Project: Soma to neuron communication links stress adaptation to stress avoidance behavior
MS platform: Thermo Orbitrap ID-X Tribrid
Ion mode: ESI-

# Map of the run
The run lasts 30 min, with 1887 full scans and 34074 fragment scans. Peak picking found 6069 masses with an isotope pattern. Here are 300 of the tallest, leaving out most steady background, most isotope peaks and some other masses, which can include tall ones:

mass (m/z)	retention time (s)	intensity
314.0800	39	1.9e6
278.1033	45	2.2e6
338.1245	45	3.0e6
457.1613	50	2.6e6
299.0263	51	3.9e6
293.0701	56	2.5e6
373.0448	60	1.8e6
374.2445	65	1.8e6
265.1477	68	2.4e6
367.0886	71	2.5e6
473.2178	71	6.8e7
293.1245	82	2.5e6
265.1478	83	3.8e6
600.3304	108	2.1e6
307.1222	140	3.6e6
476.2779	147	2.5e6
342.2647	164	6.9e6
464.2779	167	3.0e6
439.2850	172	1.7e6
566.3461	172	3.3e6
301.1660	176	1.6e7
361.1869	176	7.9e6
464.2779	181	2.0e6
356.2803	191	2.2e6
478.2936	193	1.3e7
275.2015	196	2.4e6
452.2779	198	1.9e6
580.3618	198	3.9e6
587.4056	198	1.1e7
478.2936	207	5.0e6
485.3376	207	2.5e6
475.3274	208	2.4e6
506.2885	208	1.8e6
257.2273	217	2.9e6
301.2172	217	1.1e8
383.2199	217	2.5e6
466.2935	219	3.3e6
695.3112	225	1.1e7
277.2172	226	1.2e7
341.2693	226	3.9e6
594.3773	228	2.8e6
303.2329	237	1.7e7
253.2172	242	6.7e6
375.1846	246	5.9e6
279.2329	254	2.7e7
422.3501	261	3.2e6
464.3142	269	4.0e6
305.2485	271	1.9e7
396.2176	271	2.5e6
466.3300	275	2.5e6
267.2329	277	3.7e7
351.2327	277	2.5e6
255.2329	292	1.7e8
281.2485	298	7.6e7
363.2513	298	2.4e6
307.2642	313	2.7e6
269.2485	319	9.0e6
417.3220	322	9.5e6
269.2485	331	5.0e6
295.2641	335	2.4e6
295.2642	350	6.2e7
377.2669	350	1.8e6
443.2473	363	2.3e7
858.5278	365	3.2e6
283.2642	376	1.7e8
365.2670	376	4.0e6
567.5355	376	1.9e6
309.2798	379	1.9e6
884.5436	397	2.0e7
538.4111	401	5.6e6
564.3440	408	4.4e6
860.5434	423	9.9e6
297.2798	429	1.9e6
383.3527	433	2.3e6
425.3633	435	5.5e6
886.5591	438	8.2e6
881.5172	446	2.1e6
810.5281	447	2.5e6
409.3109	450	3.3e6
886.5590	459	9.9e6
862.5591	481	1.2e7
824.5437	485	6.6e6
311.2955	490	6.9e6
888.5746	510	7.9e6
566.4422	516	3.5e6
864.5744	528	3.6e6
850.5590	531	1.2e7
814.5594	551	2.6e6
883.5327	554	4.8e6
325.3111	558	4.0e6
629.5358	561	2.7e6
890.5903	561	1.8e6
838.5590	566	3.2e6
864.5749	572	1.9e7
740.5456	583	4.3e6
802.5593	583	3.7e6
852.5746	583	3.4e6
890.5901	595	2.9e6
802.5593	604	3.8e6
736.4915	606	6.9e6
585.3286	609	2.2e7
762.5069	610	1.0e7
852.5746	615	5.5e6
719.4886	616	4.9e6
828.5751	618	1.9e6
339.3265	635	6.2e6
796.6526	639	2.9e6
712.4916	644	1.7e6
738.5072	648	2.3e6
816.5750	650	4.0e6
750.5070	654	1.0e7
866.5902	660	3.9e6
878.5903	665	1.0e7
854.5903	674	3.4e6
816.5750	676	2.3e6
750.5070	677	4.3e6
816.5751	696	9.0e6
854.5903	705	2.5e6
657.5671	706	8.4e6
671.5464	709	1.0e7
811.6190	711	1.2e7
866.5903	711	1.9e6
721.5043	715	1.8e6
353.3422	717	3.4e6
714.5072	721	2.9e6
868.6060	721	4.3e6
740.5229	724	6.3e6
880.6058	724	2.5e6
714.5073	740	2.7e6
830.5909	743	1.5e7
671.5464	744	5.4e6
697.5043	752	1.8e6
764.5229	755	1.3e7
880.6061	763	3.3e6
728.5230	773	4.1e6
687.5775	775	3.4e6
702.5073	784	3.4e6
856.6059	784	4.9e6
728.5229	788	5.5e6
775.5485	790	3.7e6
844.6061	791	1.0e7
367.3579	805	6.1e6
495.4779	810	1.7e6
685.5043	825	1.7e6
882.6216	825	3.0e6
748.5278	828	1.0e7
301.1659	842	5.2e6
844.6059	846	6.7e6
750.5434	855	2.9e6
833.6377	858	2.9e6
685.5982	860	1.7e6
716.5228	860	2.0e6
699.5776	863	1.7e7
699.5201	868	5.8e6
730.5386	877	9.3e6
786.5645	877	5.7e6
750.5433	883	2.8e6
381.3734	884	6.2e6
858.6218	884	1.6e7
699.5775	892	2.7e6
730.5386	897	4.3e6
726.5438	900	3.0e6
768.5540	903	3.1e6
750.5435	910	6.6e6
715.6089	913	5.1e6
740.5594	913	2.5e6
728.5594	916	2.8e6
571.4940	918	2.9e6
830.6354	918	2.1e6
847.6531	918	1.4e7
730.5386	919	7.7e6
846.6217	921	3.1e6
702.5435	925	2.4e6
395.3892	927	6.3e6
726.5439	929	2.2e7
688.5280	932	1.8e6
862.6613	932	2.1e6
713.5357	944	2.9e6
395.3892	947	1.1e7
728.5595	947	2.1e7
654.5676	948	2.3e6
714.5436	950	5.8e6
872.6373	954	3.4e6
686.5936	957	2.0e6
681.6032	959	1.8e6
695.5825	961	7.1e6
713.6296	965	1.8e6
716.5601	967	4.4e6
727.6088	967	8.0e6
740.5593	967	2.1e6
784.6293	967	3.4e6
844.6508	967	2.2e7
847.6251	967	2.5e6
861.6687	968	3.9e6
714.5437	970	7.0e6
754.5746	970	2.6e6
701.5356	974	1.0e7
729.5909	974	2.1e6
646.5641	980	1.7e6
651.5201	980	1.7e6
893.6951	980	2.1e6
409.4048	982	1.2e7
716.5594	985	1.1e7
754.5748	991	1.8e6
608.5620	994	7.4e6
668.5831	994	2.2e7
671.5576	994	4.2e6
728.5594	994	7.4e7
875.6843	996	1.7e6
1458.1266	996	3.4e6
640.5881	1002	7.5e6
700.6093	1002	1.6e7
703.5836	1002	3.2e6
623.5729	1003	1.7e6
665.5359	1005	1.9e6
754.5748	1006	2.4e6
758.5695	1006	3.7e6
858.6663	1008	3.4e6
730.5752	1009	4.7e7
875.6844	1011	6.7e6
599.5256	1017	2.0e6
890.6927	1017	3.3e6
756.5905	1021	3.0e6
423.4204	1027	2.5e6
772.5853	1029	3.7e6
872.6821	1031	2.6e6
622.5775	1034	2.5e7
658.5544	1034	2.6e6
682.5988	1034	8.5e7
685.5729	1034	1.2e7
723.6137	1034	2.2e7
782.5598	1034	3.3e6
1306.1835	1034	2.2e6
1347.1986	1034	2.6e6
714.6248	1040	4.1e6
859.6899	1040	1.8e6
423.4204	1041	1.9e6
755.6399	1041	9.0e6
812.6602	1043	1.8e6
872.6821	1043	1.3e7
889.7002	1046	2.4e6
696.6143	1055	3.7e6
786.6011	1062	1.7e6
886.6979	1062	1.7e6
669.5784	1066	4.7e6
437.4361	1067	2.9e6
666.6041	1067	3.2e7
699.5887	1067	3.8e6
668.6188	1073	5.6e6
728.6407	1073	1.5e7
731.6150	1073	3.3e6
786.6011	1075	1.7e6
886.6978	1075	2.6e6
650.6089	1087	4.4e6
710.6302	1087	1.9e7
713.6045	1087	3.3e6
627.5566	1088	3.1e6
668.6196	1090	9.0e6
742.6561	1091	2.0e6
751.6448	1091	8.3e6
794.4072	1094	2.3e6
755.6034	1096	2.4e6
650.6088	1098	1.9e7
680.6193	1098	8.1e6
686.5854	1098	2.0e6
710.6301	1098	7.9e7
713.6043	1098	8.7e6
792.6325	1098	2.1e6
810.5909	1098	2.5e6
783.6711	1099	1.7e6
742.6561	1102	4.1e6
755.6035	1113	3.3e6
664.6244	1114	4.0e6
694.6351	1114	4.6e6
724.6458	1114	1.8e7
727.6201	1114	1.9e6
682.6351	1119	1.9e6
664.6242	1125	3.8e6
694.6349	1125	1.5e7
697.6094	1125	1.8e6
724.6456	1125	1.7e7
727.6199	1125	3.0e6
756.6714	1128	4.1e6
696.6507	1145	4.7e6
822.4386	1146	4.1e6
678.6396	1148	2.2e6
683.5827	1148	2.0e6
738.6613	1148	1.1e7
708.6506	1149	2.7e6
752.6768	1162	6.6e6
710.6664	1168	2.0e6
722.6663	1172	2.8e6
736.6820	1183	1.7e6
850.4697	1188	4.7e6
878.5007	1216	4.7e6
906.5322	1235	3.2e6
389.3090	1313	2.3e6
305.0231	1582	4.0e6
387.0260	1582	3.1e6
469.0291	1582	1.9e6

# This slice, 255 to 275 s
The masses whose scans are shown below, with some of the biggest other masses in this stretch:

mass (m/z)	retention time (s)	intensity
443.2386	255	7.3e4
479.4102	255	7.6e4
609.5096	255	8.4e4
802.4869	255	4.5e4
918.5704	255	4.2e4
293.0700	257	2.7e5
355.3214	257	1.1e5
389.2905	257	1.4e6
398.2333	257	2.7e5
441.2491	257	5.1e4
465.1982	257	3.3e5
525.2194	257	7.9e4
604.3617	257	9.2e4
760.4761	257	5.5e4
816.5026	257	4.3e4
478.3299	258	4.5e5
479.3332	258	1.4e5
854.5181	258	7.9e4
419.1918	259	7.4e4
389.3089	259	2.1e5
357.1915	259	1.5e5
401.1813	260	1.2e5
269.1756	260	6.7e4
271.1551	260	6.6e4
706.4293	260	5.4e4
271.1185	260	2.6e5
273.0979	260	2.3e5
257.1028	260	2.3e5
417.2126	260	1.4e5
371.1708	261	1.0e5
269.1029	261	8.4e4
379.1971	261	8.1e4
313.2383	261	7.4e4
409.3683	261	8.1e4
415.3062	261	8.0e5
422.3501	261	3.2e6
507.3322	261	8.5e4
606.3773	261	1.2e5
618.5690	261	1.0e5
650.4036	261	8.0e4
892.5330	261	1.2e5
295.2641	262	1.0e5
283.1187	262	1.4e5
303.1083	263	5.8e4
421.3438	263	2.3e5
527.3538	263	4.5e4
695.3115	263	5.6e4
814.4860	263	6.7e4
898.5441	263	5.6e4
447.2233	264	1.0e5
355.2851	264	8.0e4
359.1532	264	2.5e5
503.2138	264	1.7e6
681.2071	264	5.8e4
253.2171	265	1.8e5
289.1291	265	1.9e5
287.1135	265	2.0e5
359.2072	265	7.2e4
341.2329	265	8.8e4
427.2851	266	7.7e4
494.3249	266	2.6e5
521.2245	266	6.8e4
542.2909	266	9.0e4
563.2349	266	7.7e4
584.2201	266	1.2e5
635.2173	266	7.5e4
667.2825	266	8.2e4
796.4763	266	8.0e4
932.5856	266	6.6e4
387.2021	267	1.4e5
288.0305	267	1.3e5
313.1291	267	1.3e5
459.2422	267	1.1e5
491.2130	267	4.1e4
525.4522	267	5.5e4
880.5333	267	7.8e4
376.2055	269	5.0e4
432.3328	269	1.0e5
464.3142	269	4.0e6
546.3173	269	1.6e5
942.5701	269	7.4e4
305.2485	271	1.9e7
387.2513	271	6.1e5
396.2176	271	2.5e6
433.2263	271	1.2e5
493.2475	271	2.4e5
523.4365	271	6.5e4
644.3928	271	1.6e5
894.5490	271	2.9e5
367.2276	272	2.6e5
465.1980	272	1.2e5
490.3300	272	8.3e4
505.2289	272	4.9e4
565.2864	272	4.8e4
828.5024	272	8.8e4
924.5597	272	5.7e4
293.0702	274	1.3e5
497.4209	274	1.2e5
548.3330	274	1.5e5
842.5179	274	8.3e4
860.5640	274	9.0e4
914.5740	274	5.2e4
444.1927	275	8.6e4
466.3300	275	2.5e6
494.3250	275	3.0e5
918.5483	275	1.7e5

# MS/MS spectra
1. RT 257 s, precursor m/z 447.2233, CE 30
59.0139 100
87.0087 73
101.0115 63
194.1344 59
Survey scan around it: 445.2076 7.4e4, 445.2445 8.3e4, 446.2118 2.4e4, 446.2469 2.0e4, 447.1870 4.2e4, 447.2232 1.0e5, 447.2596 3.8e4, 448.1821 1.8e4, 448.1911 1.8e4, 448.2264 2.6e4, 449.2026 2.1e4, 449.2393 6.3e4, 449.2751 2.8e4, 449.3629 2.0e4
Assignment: Tentative composition C21H35O10-. This scan alone may not settle the call. Confidence 0.88.
Annotated peaks: m/z 59.0139 C2H3O2-; m/z 87.0087 C3H3O3-

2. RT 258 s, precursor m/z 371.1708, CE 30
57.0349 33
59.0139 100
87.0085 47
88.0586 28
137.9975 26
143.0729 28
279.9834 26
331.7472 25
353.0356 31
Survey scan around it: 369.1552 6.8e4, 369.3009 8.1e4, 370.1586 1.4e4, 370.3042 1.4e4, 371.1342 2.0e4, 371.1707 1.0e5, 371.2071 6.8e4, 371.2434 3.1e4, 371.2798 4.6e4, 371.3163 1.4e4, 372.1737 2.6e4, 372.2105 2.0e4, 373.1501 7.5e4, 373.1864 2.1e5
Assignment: Ion formula C18H27O8-; adduct and structure open. This scan alone may not settle the call. Confidence 0.93. The spectrum may be mixed.
Annotated peaks: m/z 57.0349 C3H5O-; m/z 59.0139 C2H3O2-; m/z 87.0085 C3H3O3-

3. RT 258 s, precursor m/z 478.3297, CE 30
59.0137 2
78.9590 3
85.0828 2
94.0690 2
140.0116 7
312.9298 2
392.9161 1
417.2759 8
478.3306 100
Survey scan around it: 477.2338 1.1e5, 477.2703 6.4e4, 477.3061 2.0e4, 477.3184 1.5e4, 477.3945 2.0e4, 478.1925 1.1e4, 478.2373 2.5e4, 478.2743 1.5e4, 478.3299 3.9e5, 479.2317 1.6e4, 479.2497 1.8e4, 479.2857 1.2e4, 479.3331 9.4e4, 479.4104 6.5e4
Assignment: Ion formula C24H49NO6P-; adduct and structure open.

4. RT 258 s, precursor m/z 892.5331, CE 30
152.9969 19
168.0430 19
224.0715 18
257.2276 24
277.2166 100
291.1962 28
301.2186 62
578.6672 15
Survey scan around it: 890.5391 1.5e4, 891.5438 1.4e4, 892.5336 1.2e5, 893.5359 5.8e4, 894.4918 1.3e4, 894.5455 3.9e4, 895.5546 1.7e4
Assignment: Tentative composition C48H79NO12P-. Confidence 0.74. Class: Glycerophospholipids.
Annotated peaks: m/z 168.0430 C4H11NO4P-; m/z 224.0715 C14H10NO2-; m/z 257.2276 C19H29-; m/z 277.2166 C18H29O2-; m/z 291.1962 C18H27O3-

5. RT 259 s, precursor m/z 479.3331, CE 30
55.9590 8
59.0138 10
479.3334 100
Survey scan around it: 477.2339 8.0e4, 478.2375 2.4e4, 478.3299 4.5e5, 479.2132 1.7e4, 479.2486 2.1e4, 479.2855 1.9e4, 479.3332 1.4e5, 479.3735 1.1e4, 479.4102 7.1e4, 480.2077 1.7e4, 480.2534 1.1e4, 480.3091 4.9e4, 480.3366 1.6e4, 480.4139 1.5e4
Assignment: Tentatively the lipid LPE O-19:1 (C24H50NO6P, [M-H]-). The selected precursor is its M+1 isotope peak. Confidence 0.51. The spectrum may be mixed.

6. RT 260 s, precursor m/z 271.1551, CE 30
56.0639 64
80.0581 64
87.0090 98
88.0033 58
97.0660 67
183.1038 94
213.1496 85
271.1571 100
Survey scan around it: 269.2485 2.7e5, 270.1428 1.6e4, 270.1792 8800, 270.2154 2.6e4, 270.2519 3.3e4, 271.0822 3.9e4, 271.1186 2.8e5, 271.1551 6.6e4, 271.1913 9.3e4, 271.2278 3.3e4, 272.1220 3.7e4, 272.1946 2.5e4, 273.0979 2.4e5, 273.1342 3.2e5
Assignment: Tentative composition C14H23O5-. This scan alone may not settle the call. Confidence 0.71. The spectrum may be mixed.
Annotated peaks: m/z 87.0090 C3H3O3-; m/z 97.0660 C6H9O-; m/z 213.1496 C12H21O3-; m/z 271.1571 precursor

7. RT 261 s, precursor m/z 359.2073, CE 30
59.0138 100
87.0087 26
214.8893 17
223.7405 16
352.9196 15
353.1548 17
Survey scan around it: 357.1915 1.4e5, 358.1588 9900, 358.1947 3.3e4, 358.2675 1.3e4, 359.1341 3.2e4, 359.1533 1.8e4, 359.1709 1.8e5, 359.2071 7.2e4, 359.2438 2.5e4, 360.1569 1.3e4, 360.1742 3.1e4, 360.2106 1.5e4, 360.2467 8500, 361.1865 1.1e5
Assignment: Tentative composition C18H31O7-. Confidence 0.65. The spectrum may be mixed.
Annotated peaks: m/z 59.0138 C2H3O2-; m/z 87.0087 C3H3O3-

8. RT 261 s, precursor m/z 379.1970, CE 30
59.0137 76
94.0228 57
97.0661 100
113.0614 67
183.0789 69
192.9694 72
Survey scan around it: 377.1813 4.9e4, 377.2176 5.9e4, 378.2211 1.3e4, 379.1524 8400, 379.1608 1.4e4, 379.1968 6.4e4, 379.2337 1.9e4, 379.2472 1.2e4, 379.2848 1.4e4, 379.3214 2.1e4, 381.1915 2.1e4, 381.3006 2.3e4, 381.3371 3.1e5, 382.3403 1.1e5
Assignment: Tentative composition C17H31O9-. This scan alone may not settle the call. Confidence 0.87. The spectrum may be mixed.
Annotated peaks: m/z 59.0137 C2H3O2-; m/z 97.0661 C6H9O-; m/z 113.0614 C6H9O2-

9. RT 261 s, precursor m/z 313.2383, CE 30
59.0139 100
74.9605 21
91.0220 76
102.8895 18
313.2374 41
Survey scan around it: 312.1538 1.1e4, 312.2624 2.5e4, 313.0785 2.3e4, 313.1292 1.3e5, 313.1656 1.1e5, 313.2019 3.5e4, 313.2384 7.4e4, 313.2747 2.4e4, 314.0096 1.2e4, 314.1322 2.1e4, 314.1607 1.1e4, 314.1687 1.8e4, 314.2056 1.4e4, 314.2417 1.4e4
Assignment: Ion formula C18H33O4-; adduct and structure open. The spectrum may be mixed.

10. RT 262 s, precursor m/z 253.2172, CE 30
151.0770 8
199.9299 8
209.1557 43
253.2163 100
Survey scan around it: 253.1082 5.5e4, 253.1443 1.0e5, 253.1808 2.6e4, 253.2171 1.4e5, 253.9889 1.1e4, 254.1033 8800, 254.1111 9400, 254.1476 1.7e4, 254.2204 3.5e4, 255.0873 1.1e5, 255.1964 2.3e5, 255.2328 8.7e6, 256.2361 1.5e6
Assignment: C16H29O2-; most likely C16H30O2 as [M-H]-. No structure assigned. Confidence 0.79. The spectrum may be mixed.
Annotated peaks: m/z 209.1557 C13H21O2-; m/z 253.2163 precursor

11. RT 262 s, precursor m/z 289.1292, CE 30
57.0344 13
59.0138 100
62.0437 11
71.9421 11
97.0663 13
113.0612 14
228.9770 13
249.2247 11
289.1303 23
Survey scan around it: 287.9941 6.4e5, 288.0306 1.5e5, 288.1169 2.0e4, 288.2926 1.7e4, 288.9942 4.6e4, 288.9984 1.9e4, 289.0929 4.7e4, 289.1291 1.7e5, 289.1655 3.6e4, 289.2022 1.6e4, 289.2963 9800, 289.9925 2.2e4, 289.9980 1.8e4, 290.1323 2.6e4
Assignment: Tentative composition C13H21O7-. Confidence 0.80. The spectrum may be mixed.
Annotated peaks: m/z 57.0344 C3H5O-; m/z 59.0138 C2H3O2-; m/z 97.0663 C6H9O-; m/z 113.0612 C6H9O2-; m/z 289.1303 precursor

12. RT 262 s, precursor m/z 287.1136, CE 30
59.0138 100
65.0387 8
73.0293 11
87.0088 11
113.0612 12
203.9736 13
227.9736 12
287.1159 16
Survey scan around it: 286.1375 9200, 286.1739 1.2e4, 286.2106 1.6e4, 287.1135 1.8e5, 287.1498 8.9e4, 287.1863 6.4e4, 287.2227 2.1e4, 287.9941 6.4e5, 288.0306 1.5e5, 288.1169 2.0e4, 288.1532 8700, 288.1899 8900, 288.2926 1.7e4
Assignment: Tentative composition C13H19O7-. Confidence 0.56.
Annotated peaks: m/z 59.0138 C2H3O2-; m/z 65.0387 C5H5-; m/z 73.0293 C3H5O2-; m/z 87.0088 C3H3O3-; m/z 113.0612 C6H9O2-; m/z 287.1159 precursor

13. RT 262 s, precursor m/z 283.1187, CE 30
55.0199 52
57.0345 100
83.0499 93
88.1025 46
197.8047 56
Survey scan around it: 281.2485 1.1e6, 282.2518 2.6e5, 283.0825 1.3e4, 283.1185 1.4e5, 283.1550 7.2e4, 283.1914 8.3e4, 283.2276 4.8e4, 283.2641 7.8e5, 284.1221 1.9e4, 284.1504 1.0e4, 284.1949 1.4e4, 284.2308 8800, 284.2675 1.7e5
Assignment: Tentative composition C14H19O6-. Confidence 0.88. The spectrum may be mixed.
Chance of each structure for C14H20O6 [M-H]-: 2,3-bis(2-prop-1-enoxyethyl)but-2-enedioic acid, CC=COCCC(C(=O)O)=C(CCOC=CC)C(=O)O (6%); CC1(C)OC2COC3(COC4(CCCC4)O3)C(=O)C2O1 (5%); other (89%)
Annotated peaks: m/z 55.0199 C3H3O-; m/z 57.0345 C3H5O-; m/z 83.0499 C5H7O-

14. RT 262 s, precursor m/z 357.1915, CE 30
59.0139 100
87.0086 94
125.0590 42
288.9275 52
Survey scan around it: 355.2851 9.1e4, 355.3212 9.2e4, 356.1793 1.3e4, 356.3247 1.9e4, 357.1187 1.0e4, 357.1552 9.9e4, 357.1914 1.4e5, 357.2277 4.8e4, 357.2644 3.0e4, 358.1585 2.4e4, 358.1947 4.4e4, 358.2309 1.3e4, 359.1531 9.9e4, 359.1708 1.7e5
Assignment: Tentative composition C18H29O7-. Confidence 0.90. The spectrum may be mixed.
Annotated peaks: m/z 59.0139 C2H3O2-; m/z 87.0086 C3H3O3-

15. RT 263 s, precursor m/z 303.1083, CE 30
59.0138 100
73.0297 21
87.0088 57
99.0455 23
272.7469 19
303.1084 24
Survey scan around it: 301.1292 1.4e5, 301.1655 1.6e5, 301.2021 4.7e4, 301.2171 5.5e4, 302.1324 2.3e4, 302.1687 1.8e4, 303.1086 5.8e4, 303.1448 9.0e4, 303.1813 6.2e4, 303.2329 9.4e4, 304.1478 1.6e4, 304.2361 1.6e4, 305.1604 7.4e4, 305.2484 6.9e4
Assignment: Ion formula C13H19O8-; adduct and structure open. Confidence 0.95.
Annotated peaks: m/z 59.0138 C2H3O2-; m/z 73.0297 C3H5O2-; m/z 87.0088 C3H3O3-; m/z 99.0455 C5H7O2-; m/z 303.1084 precursor

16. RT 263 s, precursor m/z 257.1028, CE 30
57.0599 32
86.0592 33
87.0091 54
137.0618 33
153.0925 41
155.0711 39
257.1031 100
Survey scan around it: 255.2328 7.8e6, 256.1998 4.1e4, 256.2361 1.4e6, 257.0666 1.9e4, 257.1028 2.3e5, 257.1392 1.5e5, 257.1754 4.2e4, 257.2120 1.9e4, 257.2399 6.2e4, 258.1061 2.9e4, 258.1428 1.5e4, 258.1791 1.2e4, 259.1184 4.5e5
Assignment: Ion formula C12H17O6-; adduct and structure open. Confidence 0.98.
Annotated peaks: m/z 87.0091 C3H3O3-; m/z 153.0925 C9H13O2-; m/z 155.0711 C8H11O3-; m/z 257.1031 precursor

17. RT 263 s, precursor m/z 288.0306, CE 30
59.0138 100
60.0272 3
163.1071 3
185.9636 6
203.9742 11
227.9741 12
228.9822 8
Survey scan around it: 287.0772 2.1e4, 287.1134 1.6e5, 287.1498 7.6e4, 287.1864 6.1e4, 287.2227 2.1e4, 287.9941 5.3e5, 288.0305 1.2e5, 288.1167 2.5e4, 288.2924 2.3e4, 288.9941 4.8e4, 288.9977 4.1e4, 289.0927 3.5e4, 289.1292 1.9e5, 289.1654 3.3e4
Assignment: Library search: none. Tentative formulas, best first: C11H12Cl2N3O2- 0.22. The spectrum may be mixed.

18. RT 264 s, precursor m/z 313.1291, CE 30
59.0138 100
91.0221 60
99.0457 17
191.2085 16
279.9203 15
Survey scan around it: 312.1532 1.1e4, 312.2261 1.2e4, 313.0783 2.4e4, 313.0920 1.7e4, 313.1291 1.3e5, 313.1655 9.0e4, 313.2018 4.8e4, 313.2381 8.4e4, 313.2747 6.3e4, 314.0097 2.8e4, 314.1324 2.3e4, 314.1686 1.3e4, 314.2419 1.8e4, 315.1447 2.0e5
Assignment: Tentative composition C15H21O7-. Confidence 0.72. The spectrum may be mixed.
Annotated peaks: m/z 59.0138 C2H3O2-; m/z 99.0457 C5H7O2-

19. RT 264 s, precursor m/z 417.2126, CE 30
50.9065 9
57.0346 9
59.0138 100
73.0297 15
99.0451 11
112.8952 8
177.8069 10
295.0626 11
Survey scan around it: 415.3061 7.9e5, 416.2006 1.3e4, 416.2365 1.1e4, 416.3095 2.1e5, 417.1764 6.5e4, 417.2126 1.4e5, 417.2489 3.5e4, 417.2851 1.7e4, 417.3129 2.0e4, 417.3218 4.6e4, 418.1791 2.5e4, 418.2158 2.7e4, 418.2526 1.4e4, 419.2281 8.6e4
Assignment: Ion formula C20H33O9-; adduct and structure open. Confidence 0.98.
Annotated peaks: m/z 57.0346 C3H5O-; m/z 59.0138 C2H3O2-; m/z 73.0297 C3H5O2-; m/z 99.0451 C5H7O2-

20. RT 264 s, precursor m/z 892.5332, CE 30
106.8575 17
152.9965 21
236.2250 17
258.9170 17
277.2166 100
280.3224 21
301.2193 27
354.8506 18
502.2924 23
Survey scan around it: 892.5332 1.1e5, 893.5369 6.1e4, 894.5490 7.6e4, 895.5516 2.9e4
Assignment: Tentative composition C48H79NO12P-. Confidence 0.65.
Annotated peaks: m/z 152.9965 C3H6O5P-; m/z 277.2166 C18H29O2-; m/z 502.2924 C25H45NO7P-

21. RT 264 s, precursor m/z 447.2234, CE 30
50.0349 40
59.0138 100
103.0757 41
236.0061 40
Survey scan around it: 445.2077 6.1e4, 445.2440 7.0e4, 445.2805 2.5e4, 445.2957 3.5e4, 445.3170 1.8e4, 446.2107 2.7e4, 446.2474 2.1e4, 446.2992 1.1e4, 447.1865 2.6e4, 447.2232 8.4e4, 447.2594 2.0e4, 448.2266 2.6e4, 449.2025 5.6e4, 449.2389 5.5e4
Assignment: Ion formula C21H35O10-; adduct and structure open. This scan alone may not settle the call. Confidence 0.91.
Annotated peaks: m/z 59.0138 C2H3O2-; m/z 103.0757 C5H11O2-

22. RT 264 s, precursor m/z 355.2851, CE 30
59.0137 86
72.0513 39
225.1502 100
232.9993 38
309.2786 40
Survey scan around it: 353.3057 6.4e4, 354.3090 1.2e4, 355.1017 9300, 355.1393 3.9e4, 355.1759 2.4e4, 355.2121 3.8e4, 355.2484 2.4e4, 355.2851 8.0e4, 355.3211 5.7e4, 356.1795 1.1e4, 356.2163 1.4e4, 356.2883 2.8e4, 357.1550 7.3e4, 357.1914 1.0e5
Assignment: Ion formula C21H39O4-; adduct and structure open. Confidence 1.00.
Annotated peaks: m/z 59.0137 C2H3O2-; m/z 225.1502 C13H21O3-

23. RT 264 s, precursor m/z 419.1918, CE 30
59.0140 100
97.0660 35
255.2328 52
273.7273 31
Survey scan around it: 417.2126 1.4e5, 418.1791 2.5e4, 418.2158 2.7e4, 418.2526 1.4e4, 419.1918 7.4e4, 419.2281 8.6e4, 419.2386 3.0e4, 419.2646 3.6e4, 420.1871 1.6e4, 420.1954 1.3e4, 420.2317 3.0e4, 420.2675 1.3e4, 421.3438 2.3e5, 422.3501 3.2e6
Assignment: Tentative composition C19H31O10-. Confidence 0.89. The spectrum may be mixed.
Annotated peaks: m/z 59.0140 C2H3O2-; m/z 97.0660 C6H9O-

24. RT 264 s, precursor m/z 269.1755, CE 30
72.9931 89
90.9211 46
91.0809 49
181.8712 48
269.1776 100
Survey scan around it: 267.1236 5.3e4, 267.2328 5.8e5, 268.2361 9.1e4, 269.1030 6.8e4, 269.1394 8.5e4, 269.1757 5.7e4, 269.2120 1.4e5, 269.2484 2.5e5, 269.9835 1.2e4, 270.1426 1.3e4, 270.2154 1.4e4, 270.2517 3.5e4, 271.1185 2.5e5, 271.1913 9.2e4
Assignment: Ion formula C15H25O4-; adduct and structure open. The spectrum may be mixed.

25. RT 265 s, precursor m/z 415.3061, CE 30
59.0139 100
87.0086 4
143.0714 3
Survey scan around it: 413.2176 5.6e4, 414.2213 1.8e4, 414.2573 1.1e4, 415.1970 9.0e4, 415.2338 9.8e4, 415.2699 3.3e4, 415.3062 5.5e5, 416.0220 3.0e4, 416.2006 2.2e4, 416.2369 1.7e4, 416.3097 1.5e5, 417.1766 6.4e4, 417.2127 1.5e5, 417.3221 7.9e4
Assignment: Ion formula C23H43O6-; adduct and structure open. Confidence 0.99.
Annotated peaks: m/z 59.0139 C2H3O2-; m/z 87.0086 C3H3O3-

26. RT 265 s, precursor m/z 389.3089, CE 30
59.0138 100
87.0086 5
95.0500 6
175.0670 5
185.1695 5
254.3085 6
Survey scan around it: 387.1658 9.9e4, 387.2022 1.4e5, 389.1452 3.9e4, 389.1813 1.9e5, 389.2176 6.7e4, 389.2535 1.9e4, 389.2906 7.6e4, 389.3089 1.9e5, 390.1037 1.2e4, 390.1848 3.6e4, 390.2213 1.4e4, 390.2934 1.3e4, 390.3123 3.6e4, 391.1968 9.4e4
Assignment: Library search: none. Tentative formulas, best first: C22H45O3S- 0.52. If right, neutral C22H46O3S, [M-H]-. If C22H45O3S-: fragment formulas: 95.0500 C6H7O-, 87.0086 C3H3O3-, 59.0138 C2H3O2-. The spectrum may be mixed.

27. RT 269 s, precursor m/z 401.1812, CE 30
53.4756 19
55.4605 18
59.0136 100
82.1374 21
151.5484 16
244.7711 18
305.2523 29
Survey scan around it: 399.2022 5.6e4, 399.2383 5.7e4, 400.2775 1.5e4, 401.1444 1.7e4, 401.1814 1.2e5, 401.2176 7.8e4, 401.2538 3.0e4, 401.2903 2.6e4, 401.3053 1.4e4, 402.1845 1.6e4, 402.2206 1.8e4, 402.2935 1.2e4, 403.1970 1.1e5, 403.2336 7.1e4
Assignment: Tentative composition C19H29O9-. Much of the strong signal is not assigned to this ion. The spectrum may be mixed.

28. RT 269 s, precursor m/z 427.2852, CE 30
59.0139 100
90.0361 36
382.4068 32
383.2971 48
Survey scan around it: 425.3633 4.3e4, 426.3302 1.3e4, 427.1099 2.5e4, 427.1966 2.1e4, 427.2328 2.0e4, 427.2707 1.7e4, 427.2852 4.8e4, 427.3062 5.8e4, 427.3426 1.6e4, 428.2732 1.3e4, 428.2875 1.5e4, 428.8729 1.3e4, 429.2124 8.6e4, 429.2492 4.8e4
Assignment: C27H39O4-; most likely C27H40O4 as [M-H]-. No structure assigned. The spectrum may be mixed.

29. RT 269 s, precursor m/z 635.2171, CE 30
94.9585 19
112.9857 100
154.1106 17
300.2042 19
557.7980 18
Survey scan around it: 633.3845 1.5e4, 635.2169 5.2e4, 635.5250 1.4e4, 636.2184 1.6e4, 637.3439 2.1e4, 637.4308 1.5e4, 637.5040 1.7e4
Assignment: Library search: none. No formula scored well.

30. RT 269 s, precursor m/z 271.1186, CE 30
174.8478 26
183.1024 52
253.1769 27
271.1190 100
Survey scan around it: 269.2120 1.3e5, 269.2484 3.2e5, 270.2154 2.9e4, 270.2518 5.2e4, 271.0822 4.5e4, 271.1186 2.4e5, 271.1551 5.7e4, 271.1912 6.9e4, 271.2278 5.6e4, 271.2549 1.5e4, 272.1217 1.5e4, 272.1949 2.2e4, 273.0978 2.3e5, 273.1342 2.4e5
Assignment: Ion formula C13H19O6-; adduct and structure open. This scan alone may not settle the call. The spectrum may be mixed.

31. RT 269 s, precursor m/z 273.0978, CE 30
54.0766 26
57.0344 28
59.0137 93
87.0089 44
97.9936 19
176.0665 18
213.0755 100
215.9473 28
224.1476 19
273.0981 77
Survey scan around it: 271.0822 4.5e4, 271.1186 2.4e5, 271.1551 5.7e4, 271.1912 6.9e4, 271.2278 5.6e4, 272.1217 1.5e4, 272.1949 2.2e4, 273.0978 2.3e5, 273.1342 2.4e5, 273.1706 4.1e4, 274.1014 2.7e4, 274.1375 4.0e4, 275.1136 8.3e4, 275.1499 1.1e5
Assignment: Ion formula C12H17O7-; adduct and structure open. This scan alone may not settle the call. The spectrum may be mixed.

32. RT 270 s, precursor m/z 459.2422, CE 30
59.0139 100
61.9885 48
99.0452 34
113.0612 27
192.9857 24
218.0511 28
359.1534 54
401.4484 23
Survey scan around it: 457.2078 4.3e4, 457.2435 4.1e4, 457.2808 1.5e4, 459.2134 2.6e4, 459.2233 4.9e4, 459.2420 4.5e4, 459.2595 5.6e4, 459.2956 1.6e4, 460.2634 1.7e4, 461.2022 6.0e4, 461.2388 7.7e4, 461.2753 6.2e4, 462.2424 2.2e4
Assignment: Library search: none. No formula scored well. The spectrum may be mixed.

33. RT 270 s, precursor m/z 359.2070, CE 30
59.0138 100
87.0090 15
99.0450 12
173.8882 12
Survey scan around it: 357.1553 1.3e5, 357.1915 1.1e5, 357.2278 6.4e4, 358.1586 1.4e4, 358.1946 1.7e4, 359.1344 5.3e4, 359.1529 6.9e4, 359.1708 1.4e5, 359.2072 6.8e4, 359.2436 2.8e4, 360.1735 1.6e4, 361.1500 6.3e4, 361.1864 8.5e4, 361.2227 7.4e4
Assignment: Ion formula C18H31O7-; adduct and structure open. Confidence 0.96.
Annotated peaks: m/z 59.0138 C2H3O2-; m/z 87.0090 C3H3O3-; m/z 99.0450 C5H7O2-

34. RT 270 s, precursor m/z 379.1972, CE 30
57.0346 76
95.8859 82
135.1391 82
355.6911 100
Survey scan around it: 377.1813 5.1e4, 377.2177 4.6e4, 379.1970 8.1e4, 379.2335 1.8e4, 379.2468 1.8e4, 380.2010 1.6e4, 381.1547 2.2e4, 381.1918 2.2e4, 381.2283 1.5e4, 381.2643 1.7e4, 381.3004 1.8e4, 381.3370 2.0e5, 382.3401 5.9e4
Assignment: Tentative composition C17H31O9-. This scan alone may not settle the call. Much of the strong signal is not assigned to this ion.

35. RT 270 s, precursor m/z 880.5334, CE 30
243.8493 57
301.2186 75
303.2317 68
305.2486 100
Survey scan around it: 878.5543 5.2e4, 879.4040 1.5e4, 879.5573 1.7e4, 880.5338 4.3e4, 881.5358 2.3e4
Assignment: Ion formula C47H79NO12P-; adduct and structure open.

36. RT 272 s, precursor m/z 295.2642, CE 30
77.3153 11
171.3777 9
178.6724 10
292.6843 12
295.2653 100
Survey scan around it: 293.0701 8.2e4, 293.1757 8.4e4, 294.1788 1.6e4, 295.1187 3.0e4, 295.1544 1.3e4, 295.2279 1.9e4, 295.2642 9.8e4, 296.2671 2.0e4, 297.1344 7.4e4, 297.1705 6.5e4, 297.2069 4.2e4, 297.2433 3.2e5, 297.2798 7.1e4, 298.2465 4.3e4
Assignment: Tentative composition C19H35O2-. Possibly formed in the source.

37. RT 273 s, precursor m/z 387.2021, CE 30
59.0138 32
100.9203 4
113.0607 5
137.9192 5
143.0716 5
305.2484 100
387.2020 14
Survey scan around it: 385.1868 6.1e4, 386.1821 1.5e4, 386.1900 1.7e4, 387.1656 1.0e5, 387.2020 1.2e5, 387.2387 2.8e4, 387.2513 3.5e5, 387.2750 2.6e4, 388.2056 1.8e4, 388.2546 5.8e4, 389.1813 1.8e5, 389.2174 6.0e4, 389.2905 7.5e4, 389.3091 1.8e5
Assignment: Tentative composition C19H31O8-. This scan alone may not settle the call. Much of the strong signal is not assigned to this ion. The spectrum may be mixed.

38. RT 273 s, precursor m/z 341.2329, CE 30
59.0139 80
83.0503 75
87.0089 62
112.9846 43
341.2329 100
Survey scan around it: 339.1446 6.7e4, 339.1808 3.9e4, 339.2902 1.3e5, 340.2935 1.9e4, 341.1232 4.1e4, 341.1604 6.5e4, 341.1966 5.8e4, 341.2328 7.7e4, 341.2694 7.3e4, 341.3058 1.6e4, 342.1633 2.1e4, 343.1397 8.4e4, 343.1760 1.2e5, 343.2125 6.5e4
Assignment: Ion formula C19H33O5-; adduct and structure open. Confidence 0.98.
Annotated peaks: m/z 59.0139 C2H3O2-; m/z 83.0503 C5H7O-; m/z 87.0089 C3H3O3-; m/z 341.2329 precursor

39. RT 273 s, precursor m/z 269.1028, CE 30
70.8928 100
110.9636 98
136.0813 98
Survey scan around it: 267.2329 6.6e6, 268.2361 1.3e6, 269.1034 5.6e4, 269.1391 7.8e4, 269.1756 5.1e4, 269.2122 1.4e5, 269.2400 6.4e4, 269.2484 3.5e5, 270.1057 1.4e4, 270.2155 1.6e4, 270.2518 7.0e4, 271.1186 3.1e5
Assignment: Ion formula C13H17O6-; adduct and structure open. This scan alone may not settle the call. The spectrum may be mixed.

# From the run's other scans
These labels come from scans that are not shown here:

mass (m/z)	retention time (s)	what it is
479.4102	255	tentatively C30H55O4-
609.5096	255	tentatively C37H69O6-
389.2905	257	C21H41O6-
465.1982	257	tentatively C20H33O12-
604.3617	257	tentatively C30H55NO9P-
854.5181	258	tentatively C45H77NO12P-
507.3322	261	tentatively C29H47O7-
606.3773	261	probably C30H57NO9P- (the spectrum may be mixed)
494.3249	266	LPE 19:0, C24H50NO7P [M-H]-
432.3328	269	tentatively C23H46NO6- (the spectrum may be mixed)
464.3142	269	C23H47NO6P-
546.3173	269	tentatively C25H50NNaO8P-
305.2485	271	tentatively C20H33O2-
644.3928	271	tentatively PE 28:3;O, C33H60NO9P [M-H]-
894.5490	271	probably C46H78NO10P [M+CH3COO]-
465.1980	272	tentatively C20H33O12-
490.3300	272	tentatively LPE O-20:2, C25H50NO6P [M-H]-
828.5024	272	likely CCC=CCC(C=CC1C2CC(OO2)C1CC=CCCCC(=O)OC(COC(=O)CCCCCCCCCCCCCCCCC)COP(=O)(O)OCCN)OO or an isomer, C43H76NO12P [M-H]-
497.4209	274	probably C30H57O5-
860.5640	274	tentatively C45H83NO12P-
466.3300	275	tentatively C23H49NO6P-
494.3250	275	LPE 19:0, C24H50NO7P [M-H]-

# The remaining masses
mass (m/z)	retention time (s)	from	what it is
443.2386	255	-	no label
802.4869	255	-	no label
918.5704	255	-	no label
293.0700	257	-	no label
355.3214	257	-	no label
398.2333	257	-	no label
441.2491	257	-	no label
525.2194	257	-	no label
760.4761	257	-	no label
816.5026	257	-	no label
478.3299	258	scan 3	probably C24H49NO6P-
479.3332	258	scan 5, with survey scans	probably an isotope peak of 478.3299
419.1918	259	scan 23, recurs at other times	tentatively C19H31O10- (the spectrum may be mixed) (perhaps background, or a peak's tail)
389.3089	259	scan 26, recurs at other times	no label (perhaps background, or a peak's tail)
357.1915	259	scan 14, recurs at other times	tentatively C18H29O7- (the spectrum may be mixed) (perhaps background, or a peak's tail)
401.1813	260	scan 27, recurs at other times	tentatively C19H29O9- (the spectrum may be mixed) (perhaps background, or a peak's tail)
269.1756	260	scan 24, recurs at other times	probably C15H25O4- (the spectrum may be mixed) (perhaps background, or a peak's tail)
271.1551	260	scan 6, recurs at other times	tentatively C14H23O5- (the spectrum may be mixed) (perhaps background, or a peak's tail)
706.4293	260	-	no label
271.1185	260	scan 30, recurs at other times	probably C13H19O6- (the spectrum may be mixed) (perhaps background, or a peak's tail)
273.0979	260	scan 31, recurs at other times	probably C12H17O7- (the spectrum may be mixed) (perhaps background, or a peak's tail)
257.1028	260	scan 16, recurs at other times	C12H17O6- (perhaps background, or a peak's tail)
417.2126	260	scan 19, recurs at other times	C20H33O9- (perhaps background, or a peak's tail)
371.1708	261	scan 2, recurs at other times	probably C18H27O8- (the spectrum may be mixed) (perhaps background, or a peak's tail)
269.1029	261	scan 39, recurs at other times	probably C13H17O6- (the spectrum may be mixed) (perhaps background, or a peak's tail)
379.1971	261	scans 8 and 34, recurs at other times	tentatively C17H31O9- (the spectrum may be mixed) (perhaps background, or a peak's tail)
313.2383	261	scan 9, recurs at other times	probably C18H33O4- (the spectrum may be mixed) (perhaps background, or a peak's tail)
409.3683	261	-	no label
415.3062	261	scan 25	C23H43O6-
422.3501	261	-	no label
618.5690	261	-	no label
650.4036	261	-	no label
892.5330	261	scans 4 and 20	tentatively C48H79NO12P-
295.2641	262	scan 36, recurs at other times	tentatively C19H35O2- (perhaps background, or a peak's tail)
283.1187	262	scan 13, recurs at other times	tentatively C14H19O6- (the spectrum may be mixed) (perhaps background, or a peak's tail)
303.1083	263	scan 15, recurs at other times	C13H19O8- (perhaps background, or a peak's tail)
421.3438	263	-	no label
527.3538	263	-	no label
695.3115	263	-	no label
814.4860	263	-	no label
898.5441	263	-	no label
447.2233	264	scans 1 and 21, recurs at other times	tentatively C21H35O10- (perhaps background, or a peak's tail)
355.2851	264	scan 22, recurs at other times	C21H39O4- (perhaps background, or a peak's tail)
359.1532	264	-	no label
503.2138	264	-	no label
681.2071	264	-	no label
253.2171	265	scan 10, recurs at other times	probably C16H30O2 [M-H]- (the spectrum may be mixed) (perhaps background, or a peak's tail)
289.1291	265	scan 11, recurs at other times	tentatively C13H21O7- (the spectrum may be mixed) (perhaps background, or a peak's tail)
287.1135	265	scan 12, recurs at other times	tentatively C13H19O7- (perhaps background, or a peak's tail)
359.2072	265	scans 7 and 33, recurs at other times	tentatively C18H31O7- (the spectrum may be mixed) (perhaps background, or a peak's tail)
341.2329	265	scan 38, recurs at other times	C19H33O5- (perhaps background, or a peak's tail)
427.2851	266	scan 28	probably C27H40O4 [M-H]- (the spectrum may be mixed)
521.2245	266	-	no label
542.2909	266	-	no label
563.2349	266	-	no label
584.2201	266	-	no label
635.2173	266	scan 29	no label
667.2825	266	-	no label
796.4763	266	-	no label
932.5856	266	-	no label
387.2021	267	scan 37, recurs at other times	tentatively C19H31O8- (the spectrum may be mixed) (perhaps background, or a peak's tail)
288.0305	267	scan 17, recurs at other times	no label (perhaps background, or a peak's tail)
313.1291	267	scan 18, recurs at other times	tentatively C15H21O7- (the spectrum may be mixed) (perhaps background, or a peak's tail)
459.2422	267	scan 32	no label
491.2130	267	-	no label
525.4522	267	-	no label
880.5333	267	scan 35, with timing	probably [M+HCOO]- of the molecule that gives 894.5490 (C46H78NO10P)
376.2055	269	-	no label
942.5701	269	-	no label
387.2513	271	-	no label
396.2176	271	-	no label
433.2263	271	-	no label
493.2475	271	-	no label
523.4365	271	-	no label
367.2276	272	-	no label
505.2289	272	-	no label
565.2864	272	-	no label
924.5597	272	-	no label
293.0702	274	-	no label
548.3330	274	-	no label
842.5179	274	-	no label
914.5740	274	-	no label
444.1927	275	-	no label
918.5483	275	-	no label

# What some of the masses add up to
- At 271 s, 2 masses probably come from one molecule, C46H78NO10P: 894.5490 [M+CH3COO]- and 880.5333 [M+HCOO]-.